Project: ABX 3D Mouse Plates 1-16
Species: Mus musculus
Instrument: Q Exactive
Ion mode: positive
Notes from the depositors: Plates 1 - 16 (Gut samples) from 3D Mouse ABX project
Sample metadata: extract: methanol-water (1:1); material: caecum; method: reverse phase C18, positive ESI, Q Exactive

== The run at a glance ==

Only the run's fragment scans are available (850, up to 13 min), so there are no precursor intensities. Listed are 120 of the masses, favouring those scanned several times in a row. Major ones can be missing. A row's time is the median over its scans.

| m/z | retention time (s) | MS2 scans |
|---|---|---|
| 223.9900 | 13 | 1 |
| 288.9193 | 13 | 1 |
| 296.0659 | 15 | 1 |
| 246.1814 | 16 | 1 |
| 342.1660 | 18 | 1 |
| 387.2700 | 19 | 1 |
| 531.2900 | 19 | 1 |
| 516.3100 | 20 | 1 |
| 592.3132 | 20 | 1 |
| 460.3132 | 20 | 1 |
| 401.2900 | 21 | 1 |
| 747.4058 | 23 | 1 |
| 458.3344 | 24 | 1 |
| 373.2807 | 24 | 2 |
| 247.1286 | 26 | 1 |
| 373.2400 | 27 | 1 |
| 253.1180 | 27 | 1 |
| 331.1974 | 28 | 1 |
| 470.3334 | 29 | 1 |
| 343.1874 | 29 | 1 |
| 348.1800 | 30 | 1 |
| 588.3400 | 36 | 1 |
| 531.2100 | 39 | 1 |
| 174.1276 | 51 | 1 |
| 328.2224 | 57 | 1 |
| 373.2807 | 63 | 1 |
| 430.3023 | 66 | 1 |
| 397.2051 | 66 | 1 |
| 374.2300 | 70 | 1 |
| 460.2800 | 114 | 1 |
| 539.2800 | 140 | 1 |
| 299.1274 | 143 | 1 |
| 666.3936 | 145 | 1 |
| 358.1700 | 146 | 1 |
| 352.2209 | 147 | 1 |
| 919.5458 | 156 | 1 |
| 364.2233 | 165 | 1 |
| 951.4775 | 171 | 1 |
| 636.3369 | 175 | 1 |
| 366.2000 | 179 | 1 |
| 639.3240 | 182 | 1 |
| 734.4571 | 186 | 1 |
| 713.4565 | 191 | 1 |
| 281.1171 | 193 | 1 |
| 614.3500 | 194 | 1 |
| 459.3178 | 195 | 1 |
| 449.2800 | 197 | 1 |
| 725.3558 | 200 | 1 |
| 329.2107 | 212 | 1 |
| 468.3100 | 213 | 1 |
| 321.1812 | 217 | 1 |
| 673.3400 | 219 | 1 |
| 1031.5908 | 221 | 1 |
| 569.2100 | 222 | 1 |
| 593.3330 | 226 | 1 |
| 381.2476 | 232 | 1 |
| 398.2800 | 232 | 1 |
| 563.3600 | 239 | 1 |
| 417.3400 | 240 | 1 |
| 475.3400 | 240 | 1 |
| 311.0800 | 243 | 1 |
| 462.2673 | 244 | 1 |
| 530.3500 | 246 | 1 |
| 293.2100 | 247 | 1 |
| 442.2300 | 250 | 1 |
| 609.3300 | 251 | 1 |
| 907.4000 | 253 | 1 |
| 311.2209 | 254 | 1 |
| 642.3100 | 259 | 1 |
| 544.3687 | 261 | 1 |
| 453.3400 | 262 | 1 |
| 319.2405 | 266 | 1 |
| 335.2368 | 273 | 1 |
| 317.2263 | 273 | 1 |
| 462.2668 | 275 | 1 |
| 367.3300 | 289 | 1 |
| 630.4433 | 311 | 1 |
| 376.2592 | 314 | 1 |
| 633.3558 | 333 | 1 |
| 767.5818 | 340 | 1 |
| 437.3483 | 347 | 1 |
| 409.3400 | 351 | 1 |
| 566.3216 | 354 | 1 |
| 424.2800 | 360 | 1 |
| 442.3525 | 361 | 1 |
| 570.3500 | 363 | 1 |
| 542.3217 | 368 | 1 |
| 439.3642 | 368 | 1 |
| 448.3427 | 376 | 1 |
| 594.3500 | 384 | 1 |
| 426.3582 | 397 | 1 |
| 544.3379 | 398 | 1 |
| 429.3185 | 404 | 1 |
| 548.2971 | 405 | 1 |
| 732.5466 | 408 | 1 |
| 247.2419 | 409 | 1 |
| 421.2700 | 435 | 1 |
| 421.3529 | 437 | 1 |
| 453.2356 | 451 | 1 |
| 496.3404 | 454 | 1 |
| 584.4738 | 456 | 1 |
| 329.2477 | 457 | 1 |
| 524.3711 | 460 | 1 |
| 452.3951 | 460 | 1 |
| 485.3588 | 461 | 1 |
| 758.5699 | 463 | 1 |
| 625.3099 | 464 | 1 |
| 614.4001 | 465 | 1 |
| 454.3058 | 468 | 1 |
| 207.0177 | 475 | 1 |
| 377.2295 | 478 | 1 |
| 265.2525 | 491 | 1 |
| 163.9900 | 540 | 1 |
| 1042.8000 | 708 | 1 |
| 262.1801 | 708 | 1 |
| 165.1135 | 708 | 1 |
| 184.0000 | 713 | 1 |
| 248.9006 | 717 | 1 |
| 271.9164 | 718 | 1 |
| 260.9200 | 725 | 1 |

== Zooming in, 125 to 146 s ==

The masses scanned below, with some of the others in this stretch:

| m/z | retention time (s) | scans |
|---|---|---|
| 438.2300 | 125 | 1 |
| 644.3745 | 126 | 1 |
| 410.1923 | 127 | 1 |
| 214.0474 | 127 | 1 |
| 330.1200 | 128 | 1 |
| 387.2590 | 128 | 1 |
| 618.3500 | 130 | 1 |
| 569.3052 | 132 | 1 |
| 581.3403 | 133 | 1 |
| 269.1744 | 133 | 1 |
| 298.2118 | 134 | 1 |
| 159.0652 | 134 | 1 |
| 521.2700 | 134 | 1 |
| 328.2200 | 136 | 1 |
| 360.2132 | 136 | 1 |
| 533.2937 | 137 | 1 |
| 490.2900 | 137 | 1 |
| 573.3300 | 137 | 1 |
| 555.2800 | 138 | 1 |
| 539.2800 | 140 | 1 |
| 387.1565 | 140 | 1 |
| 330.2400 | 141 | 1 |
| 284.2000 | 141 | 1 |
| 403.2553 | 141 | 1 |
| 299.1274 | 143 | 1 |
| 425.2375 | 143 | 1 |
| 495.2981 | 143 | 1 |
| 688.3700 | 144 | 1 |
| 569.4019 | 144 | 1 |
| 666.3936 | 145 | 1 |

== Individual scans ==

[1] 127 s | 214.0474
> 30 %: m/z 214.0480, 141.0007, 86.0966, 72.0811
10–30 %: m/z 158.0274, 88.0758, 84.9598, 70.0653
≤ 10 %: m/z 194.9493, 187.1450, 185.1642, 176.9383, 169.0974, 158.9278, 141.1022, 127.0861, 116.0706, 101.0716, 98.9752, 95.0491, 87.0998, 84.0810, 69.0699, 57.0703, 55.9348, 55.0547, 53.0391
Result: The ion is C10H9NNaO3+. Another ion of the same compound would help confirm this. Much of the strong signal is not assigned to this ion.

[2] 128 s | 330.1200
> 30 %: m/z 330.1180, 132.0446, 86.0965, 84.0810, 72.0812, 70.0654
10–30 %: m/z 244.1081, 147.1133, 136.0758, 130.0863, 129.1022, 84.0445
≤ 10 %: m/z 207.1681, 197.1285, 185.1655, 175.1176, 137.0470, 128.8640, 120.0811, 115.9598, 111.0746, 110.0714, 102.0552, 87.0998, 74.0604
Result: Low-mass fragments fit 147.1133 C6H15N2O2+, 136.0758 C8H10NO+, 130.0863 C6H12NO2+, 120.0811 C8H10N+, 110.0714 C5H8N3+, 86.0965 C5H12N+, 84.0810 C5H10N+, 84.0445 C4H6NO+, 74.0604 C3H8NO+, 72.0812 C4H10N+, 70.0654 C4H8N+. Possible markers: 136.0758 (tyrosine immonium), 86.0965 (leucine or isoleucine immonium), 84.0810 (lysine or pipecolate immonium). Ranked ion formulas (unconfirmed): C15H16N5O4+, score 0.43. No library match.

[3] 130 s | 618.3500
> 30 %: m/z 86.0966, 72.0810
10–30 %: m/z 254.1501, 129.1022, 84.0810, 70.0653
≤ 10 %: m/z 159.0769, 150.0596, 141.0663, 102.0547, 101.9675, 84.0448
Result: Low-mass fragments fit 159.0769 C6H11N2O3+, 141.0663 C6H9N2O2+, 129.1022 C6H13N2O+, 102.0547 C4H8NO2+, 86.0966 C5H12N+, 84.0810 C5H10N+, 84.0448 C4H6NO+, 72.0810 C4H10N+, 70.0653 C4H8N+. Possible markers: 86.0966 (leucine or isoleucine immonium), 70.0653 (proline immonium). Ranked ion formulas (unconfirmed): C31H48N5O8+, score 0.10. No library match.

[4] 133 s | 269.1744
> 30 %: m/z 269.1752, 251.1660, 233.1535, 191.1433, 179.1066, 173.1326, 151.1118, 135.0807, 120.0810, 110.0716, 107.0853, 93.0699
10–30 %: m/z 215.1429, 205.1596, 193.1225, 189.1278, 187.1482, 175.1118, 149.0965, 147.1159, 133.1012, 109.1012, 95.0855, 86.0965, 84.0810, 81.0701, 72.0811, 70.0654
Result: Precursor loses 2 H2O to 233.1535, 3 H2O to 215.1429, CH2O2 + H2O to 205.1596. Low-mass fragments fit 151.1118 C10H15O+, 149.0965 C10H13O+, 135.0807 C9H11O+, 133.1012 C10H13+, 120.0810 C8H10N+, 110.0716 C5H8N3+, 109.1012 C8H13+, 107.0853 C8H11+, 95.0855 C7H11+, 93.0699 C7H9+, 86.0965 C5H12N+, 84.0810 C5H10N+, 81.0701 C6H9+, 72.0811 C4H10N+, 70.0654 C4H8N+. Possible markers: 120.0810 (phenylalanine immonium), 110.0716 (histidine immonium), 86.0965 (leucine or isoleucine immonium). No confident formula. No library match.

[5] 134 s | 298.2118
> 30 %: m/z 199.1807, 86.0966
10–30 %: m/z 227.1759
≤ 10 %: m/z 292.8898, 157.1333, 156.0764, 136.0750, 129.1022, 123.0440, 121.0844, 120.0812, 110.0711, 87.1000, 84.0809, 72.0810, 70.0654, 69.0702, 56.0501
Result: Tentative composition C15H28N3O3+. Another ion of the same compound would help confirm this.
Assigned peaks: m/z 227.1759 C12H23N2O2+ (C3H5NO lost); m/z 199.1807 C11H23N2O+ (C4H5NO2 lost); m/z 157.1333 C8H17N2O+ (C7H11NO2 lost); m/z 120.0812 C8H10N+ (C7H18N2O3 lost); m/z 110.0711 C5H8N3+ (C10H20O3 lost); m/z 86.0966 C5H12N+; m/z 84.0809 C5H10N+; m/z 70.0654 C4H8N+

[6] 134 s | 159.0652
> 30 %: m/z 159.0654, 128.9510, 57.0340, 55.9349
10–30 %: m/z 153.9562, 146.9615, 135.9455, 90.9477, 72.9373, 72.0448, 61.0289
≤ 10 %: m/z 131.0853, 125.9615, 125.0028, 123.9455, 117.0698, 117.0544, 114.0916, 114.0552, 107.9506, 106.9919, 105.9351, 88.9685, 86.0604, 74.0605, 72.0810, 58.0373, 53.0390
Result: Tentative composition C7H11O4+.

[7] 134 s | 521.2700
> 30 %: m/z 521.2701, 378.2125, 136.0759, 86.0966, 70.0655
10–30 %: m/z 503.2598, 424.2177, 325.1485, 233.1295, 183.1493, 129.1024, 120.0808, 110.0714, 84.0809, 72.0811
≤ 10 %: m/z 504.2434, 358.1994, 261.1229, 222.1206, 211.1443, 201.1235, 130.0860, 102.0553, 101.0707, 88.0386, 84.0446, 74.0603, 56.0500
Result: Tentative composition C22H38N6NaO7+. Another ion of the same compound would help confirm this.
Assigned peaks: m/z 521.2701 C22H38N6NaO7+ precursor; m/z 504.2434 C22H35N5NaO7+ (NH3 lost); m/z 503.2598 C22H36N6NaO6+ (H2O lost); m/z 325.1485 C12H22N4NaO5+ (C10H16N2O2 lost); m/z 261.1229 C14H17N2O3+; m/z 211.1443 C11H19N2O2+; m/z 201.1235 C9H17N2O3+; m/z 183.1493 C10H19N2O+; m/z 136.0759 C8H10NO+; m/z 129.1024 C6H13N2O+; m/z 120.0808 C8H10N+; m/z 110.0714 C5H8N3+; m/z 102.0553 C4H8NO2+; m/z 101.0707 C4H9N2O+; m/z 86.0966 C5H12N+; m/z 84.0809 C5H10N+; m/z 84.0446 C4H6NO+; m/z 74.0603 C3H8NO+; m/z 72.0811 C4H10N+; m/z 70.0655 C4H8N+; m/z 56.0500 C3H6N+

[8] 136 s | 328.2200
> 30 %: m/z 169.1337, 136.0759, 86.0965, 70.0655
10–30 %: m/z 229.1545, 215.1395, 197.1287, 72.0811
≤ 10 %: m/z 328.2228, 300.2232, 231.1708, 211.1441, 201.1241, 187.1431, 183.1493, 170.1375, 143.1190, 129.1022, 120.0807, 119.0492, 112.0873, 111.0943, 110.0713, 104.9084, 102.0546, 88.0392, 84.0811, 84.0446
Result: Low-mass fragments fit 129.1022 C6H13N2O+, 120.0807 C8H10N+, 110.0713 C5H8N3+, 86.0965 C5H12N+, 84.0811 C5H10N+, 84.0446 C4H6NO+, 72.0811 C4H10N+, 70.0655 C4H8N+. Possible markers: 86.0965 (leucine or isoleucine immonium), 70.0655 (proline immonium). No confident formula. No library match.

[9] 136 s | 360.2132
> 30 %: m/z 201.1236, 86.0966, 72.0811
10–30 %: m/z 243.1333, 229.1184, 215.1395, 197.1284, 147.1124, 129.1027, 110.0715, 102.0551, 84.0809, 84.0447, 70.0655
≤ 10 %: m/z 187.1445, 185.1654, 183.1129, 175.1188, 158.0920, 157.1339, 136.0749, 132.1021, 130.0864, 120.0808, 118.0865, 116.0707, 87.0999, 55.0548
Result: C16H30N3O6+; most likely C16H29N3O6 as [M+H]+. No structure assigned.
Assigned peaks: m/z 243.1333 C11H19N2O4+ (C5H11NO2 lost); m/z 229.1184 C10H17N2O4+ (C6H13NO2 lost); m/z 215.1395 C10H19N2O3+ (C6H11NO3 lost); m/z 201.1236 C9H17N2O3+ (C7H13NO3 lost); m/z 197.1284 C10H17N2O2+ (C6H13NO4 lost); m/z 183.1129 C9H15N2O2+ (C7H15NO4 lost); m/z 147.1124 C6H15N2O2+; m/z 132.1021 C6H14NO2+; m/z 130.0864 C6H12NO2+; m/z 129.1027 C6H13N2O+; m/z 120.0808 C8H10N+; m/z 116.0707 C5H10NO2+; m/z 110.0715 C5H8N3+; m/z 102.0551 C4H8NO2+; m/z 86.0966 C5H12N+; m/z 84.0809 C5H10N+; m/z 84.0447 C4H6NO+; m/z 72.0811 C4H10N+; m/z 70.0655 C4H8N+
Structure candidates for C16H29N3O6 [M+H]+, most likely first: Val-Glu-Ile, CCC(C)C(NC(=O)C(CCC(=O)O)NC(=O)C(N)C(C)C)C(=O)O: 7%; Glu-Val-Ile, CCC(C)C(NC(=O)C(NC(=O)C(N)CCC(=O)O)C(C)C)C(=O)O: 3%; other: 90%

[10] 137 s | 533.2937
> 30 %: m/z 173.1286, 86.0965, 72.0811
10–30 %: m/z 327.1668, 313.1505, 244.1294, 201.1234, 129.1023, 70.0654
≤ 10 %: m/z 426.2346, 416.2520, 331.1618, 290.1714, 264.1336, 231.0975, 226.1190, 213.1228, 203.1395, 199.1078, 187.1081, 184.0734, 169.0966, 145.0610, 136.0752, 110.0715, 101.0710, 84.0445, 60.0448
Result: Tentative composition C22H41N6O9+.
Assigned peaks: m/z 426.2346 C19H32N5O6+ (C3H9NO3 lost); m/z 331.1618 C13H23N4O6+; m/z 290.1714 C12H24N3O5+; m/z 264.1336 C13H18N3O3+; m/z 244.1294 C10H18N3O4+; m/z 231.0975 C9H15N2O5+; m/z 226.1190 C10H16N3O3+; m/z 213.1228 C10H17N2O3+; m/z 203.1395 C9H19N2O3+; m/z 201.1234 C9H17N2O3+; m/z 199.1078 C9H15N2O3+; m/z 187.1081 C8H15N2O3+; m/z 173.1286 C8H17N2O2+; m/z 169.0966 C8H13N2O2+; m/z 145.0610 C5H9N2O3+; m/z 136.0752 C8H10NO+; m/z 129.1023 C6H13N2O+; m/z 110.0715 C5H8N3+; m/z 101.0710 C4H9N2O+; m/z 86.0965 C5H12N+; m/z 84.0445 C4H6NO+; m/z 72.0811 C4H10N+; m/z 70.0654 C4H8N+; m/z 60.0448 C2H6NO+

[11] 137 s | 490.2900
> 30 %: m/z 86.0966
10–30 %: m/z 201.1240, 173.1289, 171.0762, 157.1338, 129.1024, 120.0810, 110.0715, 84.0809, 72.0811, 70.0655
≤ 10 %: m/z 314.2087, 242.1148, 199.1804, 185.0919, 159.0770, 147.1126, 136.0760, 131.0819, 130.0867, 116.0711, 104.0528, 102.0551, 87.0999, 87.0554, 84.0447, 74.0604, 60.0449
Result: Low-mass fragments fit 173.1289 C8H17N2O2+, 171.0762 C7H11N2O3+, 157.1338 C8H17N2O+, 147.1126 C6H15N2O2+, 130.0867 C6H12NO2+, 129.1024 C6H13N2O+, 120.0810 C8H10N+, 110.0715 C5H8N3+, 86.0966 C5H12N+, 84.0809 C5H10N+, 84.0447 C4H6NO+, 74.0604 C3H8NO+, 72.0811 C4H10N+, 70.0655 C4H8N+. Possible markers: 110.0715 (histidine immonium), 86.0966 (leucine or isoleucine immonium), 70.0655 (proline immonium). Ranked ion formulas (unconfirmed): C26H40N3O6+, score 0.08. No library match.

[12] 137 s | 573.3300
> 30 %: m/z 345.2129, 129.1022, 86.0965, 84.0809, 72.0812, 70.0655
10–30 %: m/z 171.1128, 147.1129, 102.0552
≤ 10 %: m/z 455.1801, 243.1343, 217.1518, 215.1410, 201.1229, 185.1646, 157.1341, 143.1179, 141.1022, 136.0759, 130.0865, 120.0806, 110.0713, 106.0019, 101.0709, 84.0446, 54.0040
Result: Low-mass fragments fit 157.1341 C8H17N2O+, 147.1129 C6H15N2O2+, 143.1179 C7H15N2O+, 141.1022 C7H13N2O+, 136.0759 C8H10NO+, 130.0865 C6H12NO2+, 129.1022 C6H13N2O+, 120.0806 C8H10N+, 110.0713 C5H8N3+, 102.0552 C4H8NO2+, 101.0709 C4H9N2O+, 86.0965 C5H12N+, 84.0809 C5H10N+, 84.0446 C4H6NO+, 72.0812 C4H10N+, 70.0655 C4H8N+. Possible markers: 86.0965 (leucine or isoleucine immonium), 84.0809 (lysine or pipecolate immonium), 70.0655 (proline immonium). No confident formula. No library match.

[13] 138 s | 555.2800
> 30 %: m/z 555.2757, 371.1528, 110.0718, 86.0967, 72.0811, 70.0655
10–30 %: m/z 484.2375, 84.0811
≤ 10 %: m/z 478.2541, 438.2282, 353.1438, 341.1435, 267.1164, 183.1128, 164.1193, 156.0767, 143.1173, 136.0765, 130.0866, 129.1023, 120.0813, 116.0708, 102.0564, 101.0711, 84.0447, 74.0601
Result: Low-mass fragments fit 156.0767 C6H10N3O2+, 136.0765 C8H10NO+, 130.0866 C6H12NO2+, 129.1023 C6H13N2O+, 120.0813 C8H10N+, 116.0708 C5H10NO2+, 101.0711 C4H9N2O+, 86.0967 C5H12N+, 84.0811 C5H10N+, 84.0447 C4H6NO+, 74.0601 C3H8NO+, 72.0811 C4H10N+, 70.0655 C4H8N+. Possible markers: 86.0967 (leucine or isoleucine immonium), 84.0811 (lysine or pipecolate immonium), 70.0655 (proline immonium). No confident formula. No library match.

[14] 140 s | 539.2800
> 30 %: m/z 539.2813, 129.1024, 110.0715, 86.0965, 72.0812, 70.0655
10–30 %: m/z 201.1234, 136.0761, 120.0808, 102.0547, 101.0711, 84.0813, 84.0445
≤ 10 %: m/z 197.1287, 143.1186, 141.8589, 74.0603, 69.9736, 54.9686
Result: Tentative composition C24H39N6O8+. Another ion of the same compound would help confirm this.
Assigned peaks: m/z 539.2813 C24H39N6O8+ precursor; m/z 201.1234 C9H17N2O3+; m/z 197.1287 C10H17N2O2+; m/z 143.1186 C7H15N2O+; m/z 136.0761 C8H10NO+; m/z 129.1024 C6H13N2O+; m/z 120.0808 C8H10N+; m/z 110.0715 C5H8N3+; m/z 102.0547 C4H8NO2+; m/z 101.0711 C4H9N2O+; m/z 86.0965 C5H12N+; m/z 84.0813 C5H10N+; m/z 84.0445 C4H6NO+; m/z 74.0603 C3H8NO+; m/z 72.0812 C4H10N+; m/z 70.0655 C4H8N+

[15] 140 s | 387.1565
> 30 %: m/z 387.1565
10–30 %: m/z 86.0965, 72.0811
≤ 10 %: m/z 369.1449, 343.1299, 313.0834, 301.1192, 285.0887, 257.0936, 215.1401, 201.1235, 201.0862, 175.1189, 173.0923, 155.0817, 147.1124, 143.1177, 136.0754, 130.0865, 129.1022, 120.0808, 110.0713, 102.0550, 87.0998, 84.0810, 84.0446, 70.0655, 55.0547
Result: Low-mass fragments fit 173.0923 C7H13N2O3+, 147.1124 C6H15N2O2+, 130.0865 C6H12NO2+, 129.1022 C6H13N2O+, 120.0808 C8H10N+, 110.0713 C5H8N3+, 102.0550 C4H8NO2+, 86.0965 C5H12N+, 84.0810 C5H10N+, 84.0446 C4H6NO+, 72.0811 C4H10N+, 70.0655 C4H8N+, 55.0547 C4H7+. Possible markers: 86.0965 (leucine or isoleucine immonium), 84.0810 (lysine or pipecolate immonium), 70.0655 (proline immonium). Ranked ion formulas (unconfirmed): C20H23N2O6+, score 0.18. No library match.

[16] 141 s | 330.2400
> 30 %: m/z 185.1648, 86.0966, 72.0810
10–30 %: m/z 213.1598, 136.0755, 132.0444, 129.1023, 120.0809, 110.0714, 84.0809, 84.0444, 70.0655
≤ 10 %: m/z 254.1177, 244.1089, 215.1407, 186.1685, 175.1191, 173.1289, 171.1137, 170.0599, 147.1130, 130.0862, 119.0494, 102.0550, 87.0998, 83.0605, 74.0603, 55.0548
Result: C16H32N3O4+; most likely C16H31N3O4 as [M+H]+. No structure assigned.
Assigned peaks: m/z 213.1598 C11H21N2O2+ (C5H11NO2 lost); m/z 185.1648 C10H21N2O+ (C6H11NO3 lost); m/z 173.1289 C8H17N2O2+ (C8H15NO2 lost); m/z 136.0755 C8H10NO+; m/z 132.0444 C8H6NO+; m/z 130.0862 C6H12NO2+; m/z 129.1023 C6H13N2O+; m/z 120.0809 C8H10N+; m/z 110.0714 C5H8N3+; m/z 86.0966 C5H12N+; m/z 84.0809 C5H10N+; m/z 84.0444 C4H6NO+; m/z 72.0810 C4H10N+; m/z 70.0655 C4H8N+
Structure candidates for C16H31N3O4 [M+H]+, most likely first: Leu-Val-Val, CC(C)CC(N)C(=O)NC(C(=O)NC(C(=O)O)C(C)C)C(C)C: 11%; Ile-Val-Val, CCC(C)C(N)C(=O)NC(C(=O)NC(C(=O)O)C(C)C)C(C)C: 5%; Val-Ile-Val, CCC(C)C(NC(=O)C(N)C(C)C)C(=O)NC(C(=O)O)C(C)C: 5%; Val-Leu-Val, CC(C)CC(NC(=O)C(N)C(C)C)C(=O)NC(C(=O)O)C(C)C: 3%; other: 76%

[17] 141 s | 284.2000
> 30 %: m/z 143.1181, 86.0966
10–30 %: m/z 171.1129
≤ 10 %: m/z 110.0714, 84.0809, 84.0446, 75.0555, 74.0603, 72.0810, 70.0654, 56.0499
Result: Low-mass fragments fit 86.0966 C5H12N+, 84.0446 C4H6NO+, 75.0555 C2H7N2O+, 70.0654 C4H8N+. Possible markers: 86.0966 (leucine or isoleucine immonium). No confident formula. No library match.

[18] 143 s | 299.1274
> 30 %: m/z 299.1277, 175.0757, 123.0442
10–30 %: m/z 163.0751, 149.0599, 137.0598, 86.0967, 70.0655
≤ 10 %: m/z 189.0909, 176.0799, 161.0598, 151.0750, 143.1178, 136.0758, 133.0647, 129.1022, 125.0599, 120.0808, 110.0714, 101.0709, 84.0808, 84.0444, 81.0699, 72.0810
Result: Low-mass fragments fit 123.0442 C7H7O2+, 110.0714 C5H8N3+, 86.0967 C5H12N+, 84.0808 C5H10N+, 72.0810 C4H10N+, 70.0655 C4H8N+. Possible markers: 86.0967 (leucine or isoleucine immonium). No confident formula. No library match.

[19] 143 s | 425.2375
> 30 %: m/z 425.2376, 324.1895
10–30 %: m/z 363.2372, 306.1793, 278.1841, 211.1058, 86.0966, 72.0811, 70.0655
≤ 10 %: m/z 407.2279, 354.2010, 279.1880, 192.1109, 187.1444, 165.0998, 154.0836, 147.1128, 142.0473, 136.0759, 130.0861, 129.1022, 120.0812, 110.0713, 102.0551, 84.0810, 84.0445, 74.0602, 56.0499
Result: C18H34N4NaO6+; most likely C18H34N4O6 as [M+Na]+. No structure assigned.
Assigned peaks: m/z 425.2376 C18H34N4NaO6+ precursor; m/z 407.2279 C18H32N4NaO5+ (H2O lost); m/z 363.2372 C17H32N4NaO3+ (CH2O3 lost); m/z 354.2010 C15H29N3NaO5+ (C3H5NO lost); m/z 324.1895 C14H27N3NaO4+ (C4H7NO2 lost); m/z 306.1793 C14H25N3NaO3+ (C4H9NO3 lost); m/z 278.1841 C13H25N3NaO2+ (C5H9NO4 lost); m/z 211.1058 C8H16N2NaO3+; m/z 192.1109 C8H15N3NaO+; m/z 187.1444 C9H19N2O2+; m/z 165.0998 C7H14N2NaO+; m/z 154.0836 C6H13NNaO2+; m/z 147.1128 C6H15N2O2+; m/z 142.0473 C4H9NNaO3+; m/z 136.0759 C8H10NO+; m/z 130.0861 C6H12NO2+; m/z 129.1022 C6H13N2O+; m/z 120.0812 C8H10N+; m/z 110.0713 C5H8N3+; m/z 102.0551 C4H8NO2+; m/z 86.0966 C5H12N+; m/z 84.0810 C5H10N+; m/z 84.0445 C4H6NO+; m/z 74.0602 C3H8NO+; m/z 72.0811 C4H10N+; m/z 70.0655 C4H8N+; m/z 56.0499 C3H6N+

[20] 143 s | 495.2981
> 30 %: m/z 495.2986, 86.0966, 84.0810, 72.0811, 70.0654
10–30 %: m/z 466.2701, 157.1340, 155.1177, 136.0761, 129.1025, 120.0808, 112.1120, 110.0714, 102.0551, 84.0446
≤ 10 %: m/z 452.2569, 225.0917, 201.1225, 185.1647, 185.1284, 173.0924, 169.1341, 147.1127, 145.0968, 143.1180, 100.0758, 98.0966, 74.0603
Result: C28H39N4O4+; most likely C28H38N4O4 as [M+H]+. No structure assigned.
Assigned peaks: m/z 495.2986 C28H39N4O4+ precursor; m/z 466.2701 C27H36N3O4+ (CH3N lost); m/z 452.2569 C26H34N3O4+ (C2H5N lost); m/z 225.0917 C15H13O2+; m/z 185.1647 C10H21N2O+; m/z 185.1284 C9H17N2O2+; m/z 169.1341 C9H17N2O+; m/z 157.1340 C8H17N2O+; m/z 155.1177 C8H15N2O+; m/z 143.1180 C7H15N2O+; m/z 136.0761 C8H10NO+; m/z 129.1025 C6H13N2O+; m/z 120.0808 C8H10N+; m/z 112.1120 C7H14N+; m/z 110.0714 C5H8N3+; m/z 102.0551 C4H8NO2+; m/z 100.0758 C5H10NO+; m/z 86.0966 C5H12N+; m/z 84.0810 C5H10N+; m/z 84.0446 C4H6NO+; m/z 74.0603 C3H8NO+; m/z 72.0811 C4H10N+; m/z 70.0654 C4H8N+
Structure candidates for C28H38N4O4 [M+H]+, most likely first: O=C1CC2NCCCNCCCCN(CCCN1)C(=O)CCc1ccc(O)c(c1)Oc1ccc2cc1 (in silico): 17%; other: 83%

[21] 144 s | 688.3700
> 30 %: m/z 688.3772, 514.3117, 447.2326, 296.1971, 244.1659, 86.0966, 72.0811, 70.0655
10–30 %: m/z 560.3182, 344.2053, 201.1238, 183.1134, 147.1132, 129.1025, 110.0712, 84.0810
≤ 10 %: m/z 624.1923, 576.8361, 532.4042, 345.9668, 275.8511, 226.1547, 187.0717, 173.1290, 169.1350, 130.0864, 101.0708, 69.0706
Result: Low-mass fragments fit 173.1290 C8H17N2O2+, 147.1132 C6H15N2O2+, 130.0864 C6H12NO2+, 129.1025 C6H13N2O+, 110.0712 C5H8N3+, 101.0708 C4H9N2O+, 86.0966 C5H12N+, 84.0810 C5H10N+, 72.0811 C4H10N+, 70.0655 C4H8N+, 69.0706 C5H9+. Possible markers: 110.0712 (histidine immonium), 86.0966 (leucine or isoleucine immonium), 84.0810 (lysine or pipecolate immonium). No confident formula. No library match.

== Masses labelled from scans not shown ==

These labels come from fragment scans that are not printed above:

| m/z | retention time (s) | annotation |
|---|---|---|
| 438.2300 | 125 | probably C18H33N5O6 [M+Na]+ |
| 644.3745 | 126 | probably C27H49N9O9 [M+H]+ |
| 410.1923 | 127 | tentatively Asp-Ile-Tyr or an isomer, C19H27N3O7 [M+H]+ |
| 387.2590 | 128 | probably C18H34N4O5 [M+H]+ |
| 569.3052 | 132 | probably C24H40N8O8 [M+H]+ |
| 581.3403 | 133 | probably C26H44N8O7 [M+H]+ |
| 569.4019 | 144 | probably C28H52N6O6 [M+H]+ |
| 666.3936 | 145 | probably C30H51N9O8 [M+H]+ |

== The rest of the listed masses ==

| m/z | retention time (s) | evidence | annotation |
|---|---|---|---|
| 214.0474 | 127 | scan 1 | probably C10H9NNaO3+ (the spectrum may be mixed) |
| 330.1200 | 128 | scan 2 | unknown |
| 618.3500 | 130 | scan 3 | unknown |
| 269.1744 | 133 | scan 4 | unknown |
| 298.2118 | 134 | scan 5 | tentatively C15H28N3O3+ |
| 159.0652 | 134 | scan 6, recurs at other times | tentatively C7H11O4+ (perhaps background, or a peak's tail) |
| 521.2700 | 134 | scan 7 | tentatively C22H38N6NaO7+ |
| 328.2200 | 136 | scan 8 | unknown |
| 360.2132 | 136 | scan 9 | probably C16H29N3O6 [M+H]+ |
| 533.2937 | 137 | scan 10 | tentatively C22H41N6O9+ |
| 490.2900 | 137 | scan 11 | unknown |
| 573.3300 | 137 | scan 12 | unknown |
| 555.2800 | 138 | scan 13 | unknown |
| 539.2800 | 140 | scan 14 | tentatively C24H39N6O8+ |
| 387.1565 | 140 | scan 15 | unknown |
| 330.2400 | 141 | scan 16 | probably C16H31N3O4 [M+H]+ |
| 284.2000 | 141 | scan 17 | unknown |
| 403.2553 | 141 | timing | probably [M+H]+ of the molecule that gives 425.2375 (C18H34N4O6) |
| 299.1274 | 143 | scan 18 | unknown |
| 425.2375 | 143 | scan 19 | probably C18H34N4O6 [M+Na]+ |
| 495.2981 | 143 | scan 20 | probably C28H38N4O4 [M+H]+ |
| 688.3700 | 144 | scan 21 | unknown |

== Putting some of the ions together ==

- At 143 s, 2 masses probably come from one molecule, C18H34N4O6: 425.2375 [M+Na]+ and 403.2553 [M+H]+.